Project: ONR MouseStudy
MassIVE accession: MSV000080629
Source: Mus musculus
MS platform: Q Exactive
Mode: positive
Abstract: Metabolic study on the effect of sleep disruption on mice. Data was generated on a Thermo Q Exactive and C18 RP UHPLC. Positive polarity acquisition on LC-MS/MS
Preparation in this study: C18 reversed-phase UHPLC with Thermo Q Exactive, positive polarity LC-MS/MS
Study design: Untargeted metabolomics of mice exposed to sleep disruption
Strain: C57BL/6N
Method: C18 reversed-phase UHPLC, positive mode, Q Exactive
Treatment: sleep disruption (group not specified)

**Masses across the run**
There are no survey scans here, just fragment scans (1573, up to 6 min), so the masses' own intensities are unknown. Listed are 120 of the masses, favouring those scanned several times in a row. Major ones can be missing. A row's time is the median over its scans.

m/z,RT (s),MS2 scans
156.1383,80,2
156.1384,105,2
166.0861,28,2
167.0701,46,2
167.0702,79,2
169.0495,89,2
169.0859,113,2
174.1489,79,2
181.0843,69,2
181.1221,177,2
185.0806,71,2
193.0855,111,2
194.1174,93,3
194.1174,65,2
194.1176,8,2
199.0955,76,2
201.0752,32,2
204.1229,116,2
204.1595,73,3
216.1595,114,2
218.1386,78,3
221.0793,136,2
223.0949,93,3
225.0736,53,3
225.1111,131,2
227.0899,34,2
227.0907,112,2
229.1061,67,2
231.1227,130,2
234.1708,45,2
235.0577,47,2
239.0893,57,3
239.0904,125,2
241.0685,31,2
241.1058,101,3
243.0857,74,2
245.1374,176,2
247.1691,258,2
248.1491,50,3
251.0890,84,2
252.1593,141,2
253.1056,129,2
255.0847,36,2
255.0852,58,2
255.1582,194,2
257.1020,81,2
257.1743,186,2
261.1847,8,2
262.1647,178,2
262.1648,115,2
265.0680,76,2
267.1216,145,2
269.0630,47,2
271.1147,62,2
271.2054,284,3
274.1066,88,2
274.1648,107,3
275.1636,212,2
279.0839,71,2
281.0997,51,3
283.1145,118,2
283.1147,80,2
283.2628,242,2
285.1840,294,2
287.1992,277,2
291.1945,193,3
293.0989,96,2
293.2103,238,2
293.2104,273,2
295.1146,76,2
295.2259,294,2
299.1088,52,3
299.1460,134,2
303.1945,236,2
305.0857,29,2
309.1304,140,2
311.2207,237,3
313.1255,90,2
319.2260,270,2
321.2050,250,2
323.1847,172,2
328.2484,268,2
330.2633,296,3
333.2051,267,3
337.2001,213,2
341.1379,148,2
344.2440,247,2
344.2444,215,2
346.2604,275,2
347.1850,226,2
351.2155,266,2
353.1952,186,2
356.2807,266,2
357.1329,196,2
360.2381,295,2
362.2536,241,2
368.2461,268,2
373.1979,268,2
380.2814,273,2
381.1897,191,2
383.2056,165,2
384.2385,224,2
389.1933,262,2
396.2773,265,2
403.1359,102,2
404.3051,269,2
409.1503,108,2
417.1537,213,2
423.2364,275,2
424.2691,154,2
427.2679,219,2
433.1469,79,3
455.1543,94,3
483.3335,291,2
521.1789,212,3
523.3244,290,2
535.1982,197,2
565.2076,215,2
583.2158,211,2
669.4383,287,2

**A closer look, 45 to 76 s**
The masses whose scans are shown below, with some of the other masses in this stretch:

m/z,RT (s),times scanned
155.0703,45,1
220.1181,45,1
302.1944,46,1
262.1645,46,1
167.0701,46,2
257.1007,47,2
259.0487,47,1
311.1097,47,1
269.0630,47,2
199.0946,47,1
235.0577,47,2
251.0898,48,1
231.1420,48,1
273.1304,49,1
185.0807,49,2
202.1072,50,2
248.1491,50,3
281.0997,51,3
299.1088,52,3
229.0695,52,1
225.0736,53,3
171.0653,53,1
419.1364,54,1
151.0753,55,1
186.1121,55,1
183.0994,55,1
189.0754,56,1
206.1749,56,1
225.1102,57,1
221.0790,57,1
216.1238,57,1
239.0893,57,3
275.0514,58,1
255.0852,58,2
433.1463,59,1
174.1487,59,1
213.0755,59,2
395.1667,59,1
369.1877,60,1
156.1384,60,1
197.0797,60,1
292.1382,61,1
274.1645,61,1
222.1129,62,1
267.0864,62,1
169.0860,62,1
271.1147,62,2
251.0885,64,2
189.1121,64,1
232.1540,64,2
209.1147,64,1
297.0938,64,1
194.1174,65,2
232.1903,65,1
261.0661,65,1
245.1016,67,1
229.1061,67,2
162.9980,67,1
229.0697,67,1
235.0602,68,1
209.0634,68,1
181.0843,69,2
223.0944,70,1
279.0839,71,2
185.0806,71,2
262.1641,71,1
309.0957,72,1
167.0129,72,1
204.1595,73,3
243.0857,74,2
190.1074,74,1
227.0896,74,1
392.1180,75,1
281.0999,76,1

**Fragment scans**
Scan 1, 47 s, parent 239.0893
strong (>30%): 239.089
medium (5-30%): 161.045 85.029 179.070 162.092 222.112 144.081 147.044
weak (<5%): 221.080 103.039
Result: Best ion formula, uncertain: C10H16NaO5+. This scan alone may not settle the call. (p = 0.60).
Assigned peaks: 85.029: C4H5O2+ | 103.039: C4H7O3+ | 147.044: C9H7O2+ | 161.045: C6H9O5+ loss of C4H7Na | 179.070: C10H11O3+ | 239.089: precursor

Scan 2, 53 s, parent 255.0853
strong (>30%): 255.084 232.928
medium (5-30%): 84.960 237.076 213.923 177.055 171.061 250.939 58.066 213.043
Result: Losses from the precursor: H2O to 237.076. Low-mass fragments fit 58.066 C3H8N+.

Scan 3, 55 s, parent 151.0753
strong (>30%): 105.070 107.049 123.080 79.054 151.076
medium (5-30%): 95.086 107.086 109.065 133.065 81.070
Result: Ion formula C9H11O2+; adduct and structure open. (p = 1.00).
Assigned peaks: 79.054: C6H7+ loss of C3H4O2 | 81.070: C6H9+ loss of C3H2O2 | 95.086: C7H11+ loss of C2O2 | 105.070: C8H9+ loss of CH2O2 | 107.049: C7H7O+ loss of C2H4O | 107.086: C8H11+ loss of CO2 | 109.065: C7H9O+ loss of C2H2O | 123.080: C8H11O+ loss of CO | 133.065: C9H9O+ loss of H2O | 151.076: precursor

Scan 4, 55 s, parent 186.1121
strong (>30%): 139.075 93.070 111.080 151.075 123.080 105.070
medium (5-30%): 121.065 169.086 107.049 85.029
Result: C9H16NO3+; most likely C9H12O3 as [M+NH4]+. No structure assigned. (p = 0.95).
Assigned peaks: 85.029: C4H5O2+ | 93.070: C7H9+ loss of C2H7NO3 | 105.070: C8H9+ | 107.049: C7H7O+ | 111.080: C7H11O+ loss of C2H5NO2 | 121.065: C8H9O+ | 123.080: C8H11O+ loss of CH5NO2 | 139.075: C8H11O2+ loss of CH5NO | 151.075: C9H11O2+ loss of H2O + NH3 | 169.086: C9H13O3+ loss of NH3

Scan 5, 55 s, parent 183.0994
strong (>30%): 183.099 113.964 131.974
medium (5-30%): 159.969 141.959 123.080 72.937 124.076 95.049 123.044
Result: Best ion formula, uncertain: C6H11N6O+. The call may need more than this one scan. Much of the strong signal is not assigned to this ion.

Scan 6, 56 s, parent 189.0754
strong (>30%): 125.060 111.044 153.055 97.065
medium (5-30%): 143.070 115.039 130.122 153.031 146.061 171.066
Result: C8H13O5+; most likely C8H12O5 as [M+H]+. No structure assigned. (p = 0.82).
Assigned peaks: 97.065: C6H9O+ loss of C2H4O4 | 111.044: C6H7O2+ loss of C2H6O3 | 115.039: C5H7O3+ loss of C3H6O2 | 125.060: C7H9O2+ loss of CH2O2 + H2O | 143.070: C7H11O3+ loss of CH2O2 | 153.055: C8H9O3+ loss of 2 H2O | 171.066: C8H11O4+ loss of H2O

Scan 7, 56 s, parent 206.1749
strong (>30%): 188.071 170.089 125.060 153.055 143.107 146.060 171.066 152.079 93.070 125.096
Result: Best ion formula, uncertain: C10H24NO3+. This scan alone may not settle the call. Much of the strong signal is not assigned to this ion.

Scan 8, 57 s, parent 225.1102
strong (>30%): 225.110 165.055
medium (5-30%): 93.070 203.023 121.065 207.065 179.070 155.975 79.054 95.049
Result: C10H18NaO4+; most likely C10H18O4 as [M+Na]+. No structure assigned.

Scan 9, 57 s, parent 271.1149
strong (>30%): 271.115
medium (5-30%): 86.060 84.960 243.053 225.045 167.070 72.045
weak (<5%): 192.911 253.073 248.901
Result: Likely inorganic or metal-containing ion. This scan alone may not settle the call. (p = 0.77)

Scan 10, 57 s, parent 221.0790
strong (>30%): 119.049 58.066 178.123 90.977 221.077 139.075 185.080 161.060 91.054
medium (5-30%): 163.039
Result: Low-mass fragments fit 91.054 C7H7+, 58.066 C3H8N+. Often a marker: 91.054 (benzyl or tropylium); isomers are possible.

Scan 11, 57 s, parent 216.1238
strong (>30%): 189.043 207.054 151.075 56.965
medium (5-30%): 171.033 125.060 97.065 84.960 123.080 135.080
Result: Losses from the precursor: C3H9NO2 to 125.060.

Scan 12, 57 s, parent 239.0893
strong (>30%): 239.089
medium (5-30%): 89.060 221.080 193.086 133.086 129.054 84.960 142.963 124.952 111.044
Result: Losses from the precursor: H2O to 221.080. Low-mass fragments fit 89.060 C4H9O2+. Often a marker: 89.060 (polyethylene glycol unit); isomers are possible.

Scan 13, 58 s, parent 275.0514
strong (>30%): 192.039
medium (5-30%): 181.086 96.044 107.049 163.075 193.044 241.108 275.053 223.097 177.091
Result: Tentative formulas, best first: C10H15N2O3S2+, score 0.13.

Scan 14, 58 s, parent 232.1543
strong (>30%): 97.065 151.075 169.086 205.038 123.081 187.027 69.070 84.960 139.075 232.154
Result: Ion formula C11H22NO4+; adduct and structure open. (p = 0.90).
Assigned peaks: 69.070: C5H9+ | 97.065: C6H9O+ | 123.081: C8H11O+ | 139.075: C8H11O2+ | 151.075: C9H11O2+ | 169.086: C9H13O3+ | 232.154: precursor

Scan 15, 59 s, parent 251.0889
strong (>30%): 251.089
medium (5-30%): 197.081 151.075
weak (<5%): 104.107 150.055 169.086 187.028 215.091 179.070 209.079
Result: C11H16NaO5+; most likely C11H16O5 as [M+Na]+. No structure assigned. Another ion of the same compound would help confirm this. (p = 0.91).
Assigned peaks: 151.075: C9H11O2+ | 169.086: C9H13O3+ loss of C2H3NaO2 | 179.070: C10H11O3+ | 197.081: C10H13O4+ loss of CH3NaO | 209.079: C9H14NaO4+ loss of C2H2O | 215.091: C10H15O5+ loss of CHNa | 251.089: precursor

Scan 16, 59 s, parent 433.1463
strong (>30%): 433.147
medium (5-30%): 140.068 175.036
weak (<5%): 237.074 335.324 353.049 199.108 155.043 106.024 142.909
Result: Ion formula C20H26NaO9+; adduct and structure open. Another ion of the same compound would help confirm this.

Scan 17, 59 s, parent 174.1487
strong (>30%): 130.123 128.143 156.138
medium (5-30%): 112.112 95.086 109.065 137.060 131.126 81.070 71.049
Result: C9H20NO2+; most likely C9H19NO2 as [M+H]+. No structure assigned. (p = 0.92).
Assigned peaks: 71.049: C4H7O+ | 81.070: C6H9+ | 95.086: C7H11+ | 112.112: C7H14N+ loss of C2H6O2 | 128.143: C8H18N+ loss of CH2O2 | 130.123: C7H16NO+ loss of C2H4O | 156.138: C9H18NO+ loss of H2O

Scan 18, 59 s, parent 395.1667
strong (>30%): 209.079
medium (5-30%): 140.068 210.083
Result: Best ion formula, uncertain: C18H28NaO8+. (p = 0.83).
Assigned peaks: 209.079: C9H14NaO4+

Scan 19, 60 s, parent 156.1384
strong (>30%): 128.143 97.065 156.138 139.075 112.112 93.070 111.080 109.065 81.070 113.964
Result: Appears at about the same time as scan 17, and together they fit one molecule, C9H19NO2, as [M+H]+ there and [M+H-H2O]+ here. So this ion is probably C9H18NO+.
Assigned peaks: 81.070: C6H9+ loss of C3H9NO | 93.070: C7H9+ | 97.065: C6H9O+ loss of C3H9N | 111.080: C7H11O+ loss of C2H7N | 112.112: C7H14N+ loss of C2H4O | 128.143: C8H18N+ loss of CO | 156.138: precursor

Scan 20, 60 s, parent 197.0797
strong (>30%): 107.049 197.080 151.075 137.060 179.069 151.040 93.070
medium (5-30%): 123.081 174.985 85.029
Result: Ion formula C10H13O4+; adduct and structure open. (p = 1.00).
Assigned peaks: 85.029: C4H5O2+ | 93.070: C7H9+ | 107.049: C7H7O+ loss of C3H6O3 | 123.081: C8H11O+ loss of C2H2O3 | 137.060: C8H9O2+ loss of C2H4O2 | 151.040: C8H7O3+ loss of C2H6O | 151.075: C9H11O2+ loss of CH2O2 | 179.069: C10H11O3+ loss of H2O | 197.080: precursor

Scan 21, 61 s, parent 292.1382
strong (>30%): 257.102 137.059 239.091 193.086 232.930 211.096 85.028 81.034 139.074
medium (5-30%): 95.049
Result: Losses from the precursor: H2O + NH3 to 257.102. Low-mass fragments fit 85.028 C4H5O2+.

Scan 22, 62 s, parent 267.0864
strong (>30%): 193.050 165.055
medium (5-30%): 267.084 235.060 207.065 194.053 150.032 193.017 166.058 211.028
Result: C13H15O6+; most likely C13H14O6 as [M+H]+. No structure assigned. (p = 0.72).
Assigned peaks: 165.055: C9H9O3+ | 193.050: C10H9O4+ loss of C3H6O2 | 207.065: C11H11O4+ loss of C2H4O2 | 235.060: C12H11O5+ loss of CH4O | 267.084: precursor
Possible structures for C13H14O6 [M+H]+ (probability): COC(=O)CC1OC(=O)c2c(OC)cc(OC)cc21 (8%) | COC(=O)CC1OC(=O)c2c1ccc(OC)c2OC (in silico) (6%) | none of these (86%)

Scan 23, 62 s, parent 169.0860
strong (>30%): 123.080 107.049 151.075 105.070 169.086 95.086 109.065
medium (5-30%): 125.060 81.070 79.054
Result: Ion formula C9H13O3+; adduct and structure open. (p = 1.00).
Assigned peaks: 79.054: C6H7+ loss of C3H6O3 | 81.070: C6H9+ loss of C3H4O3 | 95.086: C7H11+ loss of C2H2O3 | 105.070: C8H9+ loss of CH2O2 + H2O | 107.049: C7H7O+ loss of C2H6O2 | 109.065: C7H9O+ loss of C2H4O2 | 123.080: C8H11O+ loss of CH2O2 | 125.060: C7H9O2+ loss of C2H4O | 151.075: C9H11O2+ loss of H2O | 169.086: precursor

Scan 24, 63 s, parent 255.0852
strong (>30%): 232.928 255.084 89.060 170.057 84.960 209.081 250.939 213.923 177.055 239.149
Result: Losses from the precursor: CH2O2 to 209.081. Low-mass fragments fit 89.060 C4H9O2+. Often a marker: 89.060 (polyethylene glycol unit); isomers are possible.

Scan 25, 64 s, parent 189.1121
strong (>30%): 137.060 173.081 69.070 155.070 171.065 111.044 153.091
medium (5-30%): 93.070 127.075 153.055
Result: C9H17O4+; most likely C9H16O4 as [M+H]+. No structure assigned. (p = 0.89).
Assigned peaks: 69.070: C5H9+ | 93.070: C7H9+ | 111.044: C6H7O2+ | 127.075: C7H11O2+ loss of C2H6O2 | 137.060: C8H9O2+ | 153.091: C9H13O2+ loss of 2 H2O | 155.070: C8H11O3+ | 173.081: C8H13O4+ loss of CH4

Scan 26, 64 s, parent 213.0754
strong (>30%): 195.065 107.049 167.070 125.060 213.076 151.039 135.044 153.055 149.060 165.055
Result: Ion formula C10H13O5+; adduct and structure open. (p = 0.99).
Assigned peaks: 107.049: C7H7O+ | 125.060: C7H9O2+ loss of C3H4O3 | 135.044: C8H7O2+ loss of C2H6O3 | 149.060: C9H9O2+ loss of CH2O2 + H2O | 151.039: C8H7O3+ loss of C2H6O2 | 153.055: C8H9O3+ loss of C2H4O2 | 165.055: C9H9O3+ loss of CH4O2 | 167.070: C9H11O3+ loss of CH2O2 | 195.065: C10H11O4+ loss of H2O | 213.076: precursor

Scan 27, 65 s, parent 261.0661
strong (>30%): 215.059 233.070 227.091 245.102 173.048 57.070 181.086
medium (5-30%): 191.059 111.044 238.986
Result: Low-mass fragments fit 57.070 C4H9+.

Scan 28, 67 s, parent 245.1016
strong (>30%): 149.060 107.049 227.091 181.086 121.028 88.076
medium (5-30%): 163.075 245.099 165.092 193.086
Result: C11H17O6+; most likely C11H16O6 as [M+H]+. No structure assigned. (p = 0.92).
Assigned peaks: 107.049: C7H7O+ | 121.028: C7H5O2+ | 149.060: C9H9O2+ | 163.075: C10H11O2+ | 165.092: C10H13O2+ loss of CH4O4 | 181.086: C10H13O3+ loss of CH2O2 + H2O | 227.091: C11H15O5+ loss of H2O | 245.099: precursor

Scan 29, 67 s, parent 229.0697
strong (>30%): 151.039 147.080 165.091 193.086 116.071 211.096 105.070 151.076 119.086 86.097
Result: Low-mass fragments fit 105.070 C8H9+.

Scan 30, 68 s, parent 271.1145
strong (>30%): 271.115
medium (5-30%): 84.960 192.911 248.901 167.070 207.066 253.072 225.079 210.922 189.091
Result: Likely inorganic or metal-containing ion. This scan alone may not settle the call. (p = 0.71)

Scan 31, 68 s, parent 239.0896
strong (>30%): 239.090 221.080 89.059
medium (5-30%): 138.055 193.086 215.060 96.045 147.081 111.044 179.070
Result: Best ion formula, uncertain: C12H15O5+. (p = 0.58).
Assigned peaks: 89.059: C4H9O2+ | 111.044: C6H7O2+ | 147.081: C10H11O+ loss of C2H4O4 | 179.070: C10H11O3+ loss of C2H4O2 | 193.086: C11H13O3+ loss of CH2O2 | 221.080: C12H13O4+ loss of H2O | 239.090: precursor

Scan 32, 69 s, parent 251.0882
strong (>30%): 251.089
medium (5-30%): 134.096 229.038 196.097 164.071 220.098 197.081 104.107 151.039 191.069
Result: Ion formula C11H16NaO5+; adduct and structure open. Another ion of the same compound would help confirm this.

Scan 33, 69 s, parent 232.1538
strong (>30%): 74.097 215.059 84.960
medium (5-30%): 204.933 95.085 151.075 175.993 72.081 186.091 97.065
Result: Ion formula C11H22NO4+; adduct and structure open. (p = 0.97).
Assigned peaks: 95.085: C7H11+ | 97.065: C6H9O+ | 151.075: C9H11O2+

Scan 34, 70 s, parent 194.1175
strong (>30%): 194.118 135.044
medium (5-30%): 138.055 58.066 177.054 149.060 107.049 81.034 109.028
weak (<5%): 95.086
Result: C11H16NO2+; most likely C11H15NO2 as [M+H]+. No structure assigned. (p = 0.84).
Assigned peaks: 58.066: C3H8N+ | 81.034: C5H5O+ | 95.086: C7H11+ loss of C4H5NO2 | 107.049: C7H7O+ loss of C4H9NO | 109.028: C6H5O2+ loss of C5H11N | 135.044: C8H7O2+ loss of C3H9N | 138.055: C7H8NO2+ loss of C4H8 | 149.060: C9H9O2+ loss of C2H7N | 194.118: precursor

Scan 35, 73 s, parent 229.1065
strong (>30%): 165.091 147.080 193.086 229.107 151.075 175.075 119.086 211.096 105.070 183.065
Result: This mass peaks at the same time as that of scan 15, and together they fit one molecule, C11H16O5, as [M+Na]+ there and [M+H]+ here. From this scan alone: Losses from the precursor: H2O to 211.096, 2 H2O to 193.086, 3 H2O to 175.075, CH2O2 + H2O to 165.091. Low-mass fragments fit 119.086 C9H11+, 105.070 C8H9+.

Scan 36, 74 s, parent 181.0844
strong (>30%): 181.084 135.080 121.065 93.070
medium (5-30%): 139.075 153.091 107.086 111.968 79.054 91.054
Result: Ion formula C10H13O3+; adduct and structure open. (p = 0.99).
Assigned peaks: 79.054: C6H7+ | 91.054: C7H7+ loss of C3H6O3 | 93.070: C7H9+ loss of C3H4O3 | 107.086: C8H11+ loss of C2H2O3 | 121.065: C8H9O+ loss of C2H4O2 | 135.080: C9H11O+ loss of CH2O2 | 139.075: C8H11O2+ loss of C2H2O | 153.091: C9H13O2+ loss of CO | 181.084: precursor

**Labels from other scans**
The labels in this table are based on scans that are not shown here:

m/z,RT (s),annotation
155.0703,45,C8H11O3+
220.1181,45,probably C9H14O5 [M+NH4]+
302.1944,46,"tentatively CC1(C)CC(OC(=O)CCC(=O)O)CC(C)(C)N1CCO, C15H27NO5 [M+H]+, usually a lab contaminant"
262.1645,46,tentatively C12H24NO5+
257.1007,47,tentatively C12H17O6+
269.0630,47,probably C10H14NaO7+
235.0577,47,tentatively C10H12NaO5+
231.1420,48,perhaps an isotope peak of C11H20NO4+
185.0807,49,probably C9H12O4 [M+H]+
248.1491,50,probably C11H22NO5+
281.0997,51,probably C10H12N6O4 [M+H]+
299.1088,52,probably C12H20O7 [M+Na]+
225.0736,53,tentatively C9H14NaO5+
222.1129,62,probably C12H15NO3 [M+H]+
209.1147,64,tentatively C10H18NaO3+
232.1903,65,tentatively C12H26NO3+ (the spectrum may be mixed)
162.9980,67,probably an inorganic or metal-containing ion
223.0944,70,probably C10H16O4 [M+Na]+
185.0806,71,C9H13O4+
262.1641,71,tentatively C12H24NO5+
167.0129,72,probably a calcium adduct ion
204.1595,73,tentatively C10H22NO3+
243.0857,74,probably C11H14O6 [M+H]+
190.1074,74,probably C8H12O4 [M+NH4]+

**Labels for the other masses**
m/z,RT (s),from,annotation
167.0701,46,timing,probably [M+H-H2O]+ of the molecule that gives 185.0807 (C9H12O4)
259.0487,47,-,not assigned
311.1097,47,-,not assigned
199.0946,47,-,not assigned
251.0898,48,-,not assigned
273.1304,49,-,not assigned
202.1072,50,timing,probably [M+NH4]+ of the molecule that gives 185.0807 (C9H12O4)
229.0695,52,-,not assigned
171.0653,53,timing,probably [M+H-H2O]+ of the molecule that gives 189.0754 (C8H12O5)
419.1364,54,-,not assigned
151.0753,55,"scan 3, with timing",probably [M+H-H2O]+ of the molecule that gives 186.1121 (C9H12O3)
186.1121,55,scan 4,probably C9H12O3 [M+NH4]+
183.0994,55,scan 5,tentatively C6H11N6O+ (the spectrum may be mixed)
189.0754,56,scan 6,probably C8H12O5 [M+H]+
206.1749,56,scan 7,tentatively C10H24NO3+ (the spectrum may be mixed)
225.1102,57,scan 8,probably C10H18O4 [M+Na]+
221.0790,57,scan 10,not assigned
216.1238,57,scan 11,not assigned
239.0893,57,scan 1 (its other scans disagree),tentatively C10H16NaO5+
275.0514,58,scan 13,not assigned
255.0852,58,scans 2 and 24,not assigned
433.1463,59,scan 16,probably C20H26NaO9+
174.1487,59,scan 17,probably C9H19NO2 [M+H]+
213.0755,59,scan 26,C10H13O5+
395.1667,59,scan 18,tentatively C18H28NaO8+
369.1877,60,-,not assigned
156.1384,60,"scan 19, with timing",probably [M+H-H2O]+ of the molecule that gives 174.1487 (C9H19NO2)
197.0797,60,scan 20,C10H13O4+
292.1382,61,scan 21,not assigned
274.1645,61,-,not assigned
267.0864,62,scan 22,probably C13H14O6 [M+H]+
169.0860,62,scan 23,C9H13O3+
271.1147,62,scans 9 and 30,probably an inorganic or metal-containing ion
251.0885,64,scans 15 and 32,probably C11H16O5 [M+Na]+
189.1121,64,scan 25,probably C9H16O4 [M+H]+
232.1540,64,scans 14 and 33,C11H22NO4+
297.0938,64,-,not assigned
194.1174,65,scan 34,probably C11H15NO2 [M+H]+
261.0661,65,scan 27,not assigned
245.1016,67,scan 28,probably C11H16O6 [M+H]+
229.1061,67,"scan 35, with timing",probably [M+H]+ of the molecule that gives 251.0885 (C11H16O5)
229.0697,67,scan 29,not assigned
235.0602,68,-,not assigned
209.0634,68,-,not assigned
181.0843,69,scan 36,C10H13O3+
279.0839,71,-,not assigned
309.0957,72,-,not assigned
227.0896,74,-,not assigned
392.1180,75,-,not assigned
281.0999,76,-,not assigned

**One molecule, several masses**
- At 49 s, 3 masses probably come from one molecule, C9H12O4: 185.0807 [M+H]+, 202.1072 [M+NH4]+ and 167.0701 [M+H-H2O]+.
- At 55 s, 2 masses probably come from one molecule, C9H12O3: 186.1121 [M+NH4]+ and 151.0753 [M+H-H2O]+.
- At 56 s, 2 masses probably come from one molecule, C8H12O5: 189.0754 [M+H]+ and 171.0653 [M+H-H2O]+.
- At 59 s, 2 masses probably come from one molecule, C9H19NO2: 174.1487 [M+H]+ and 156.1384 [M+H-H2O]+.
- At 64 s, 2 masses probably come from one molecule, C11H16O5: 251.0885 [M+Na]+ and 229.1061 [M+H]+.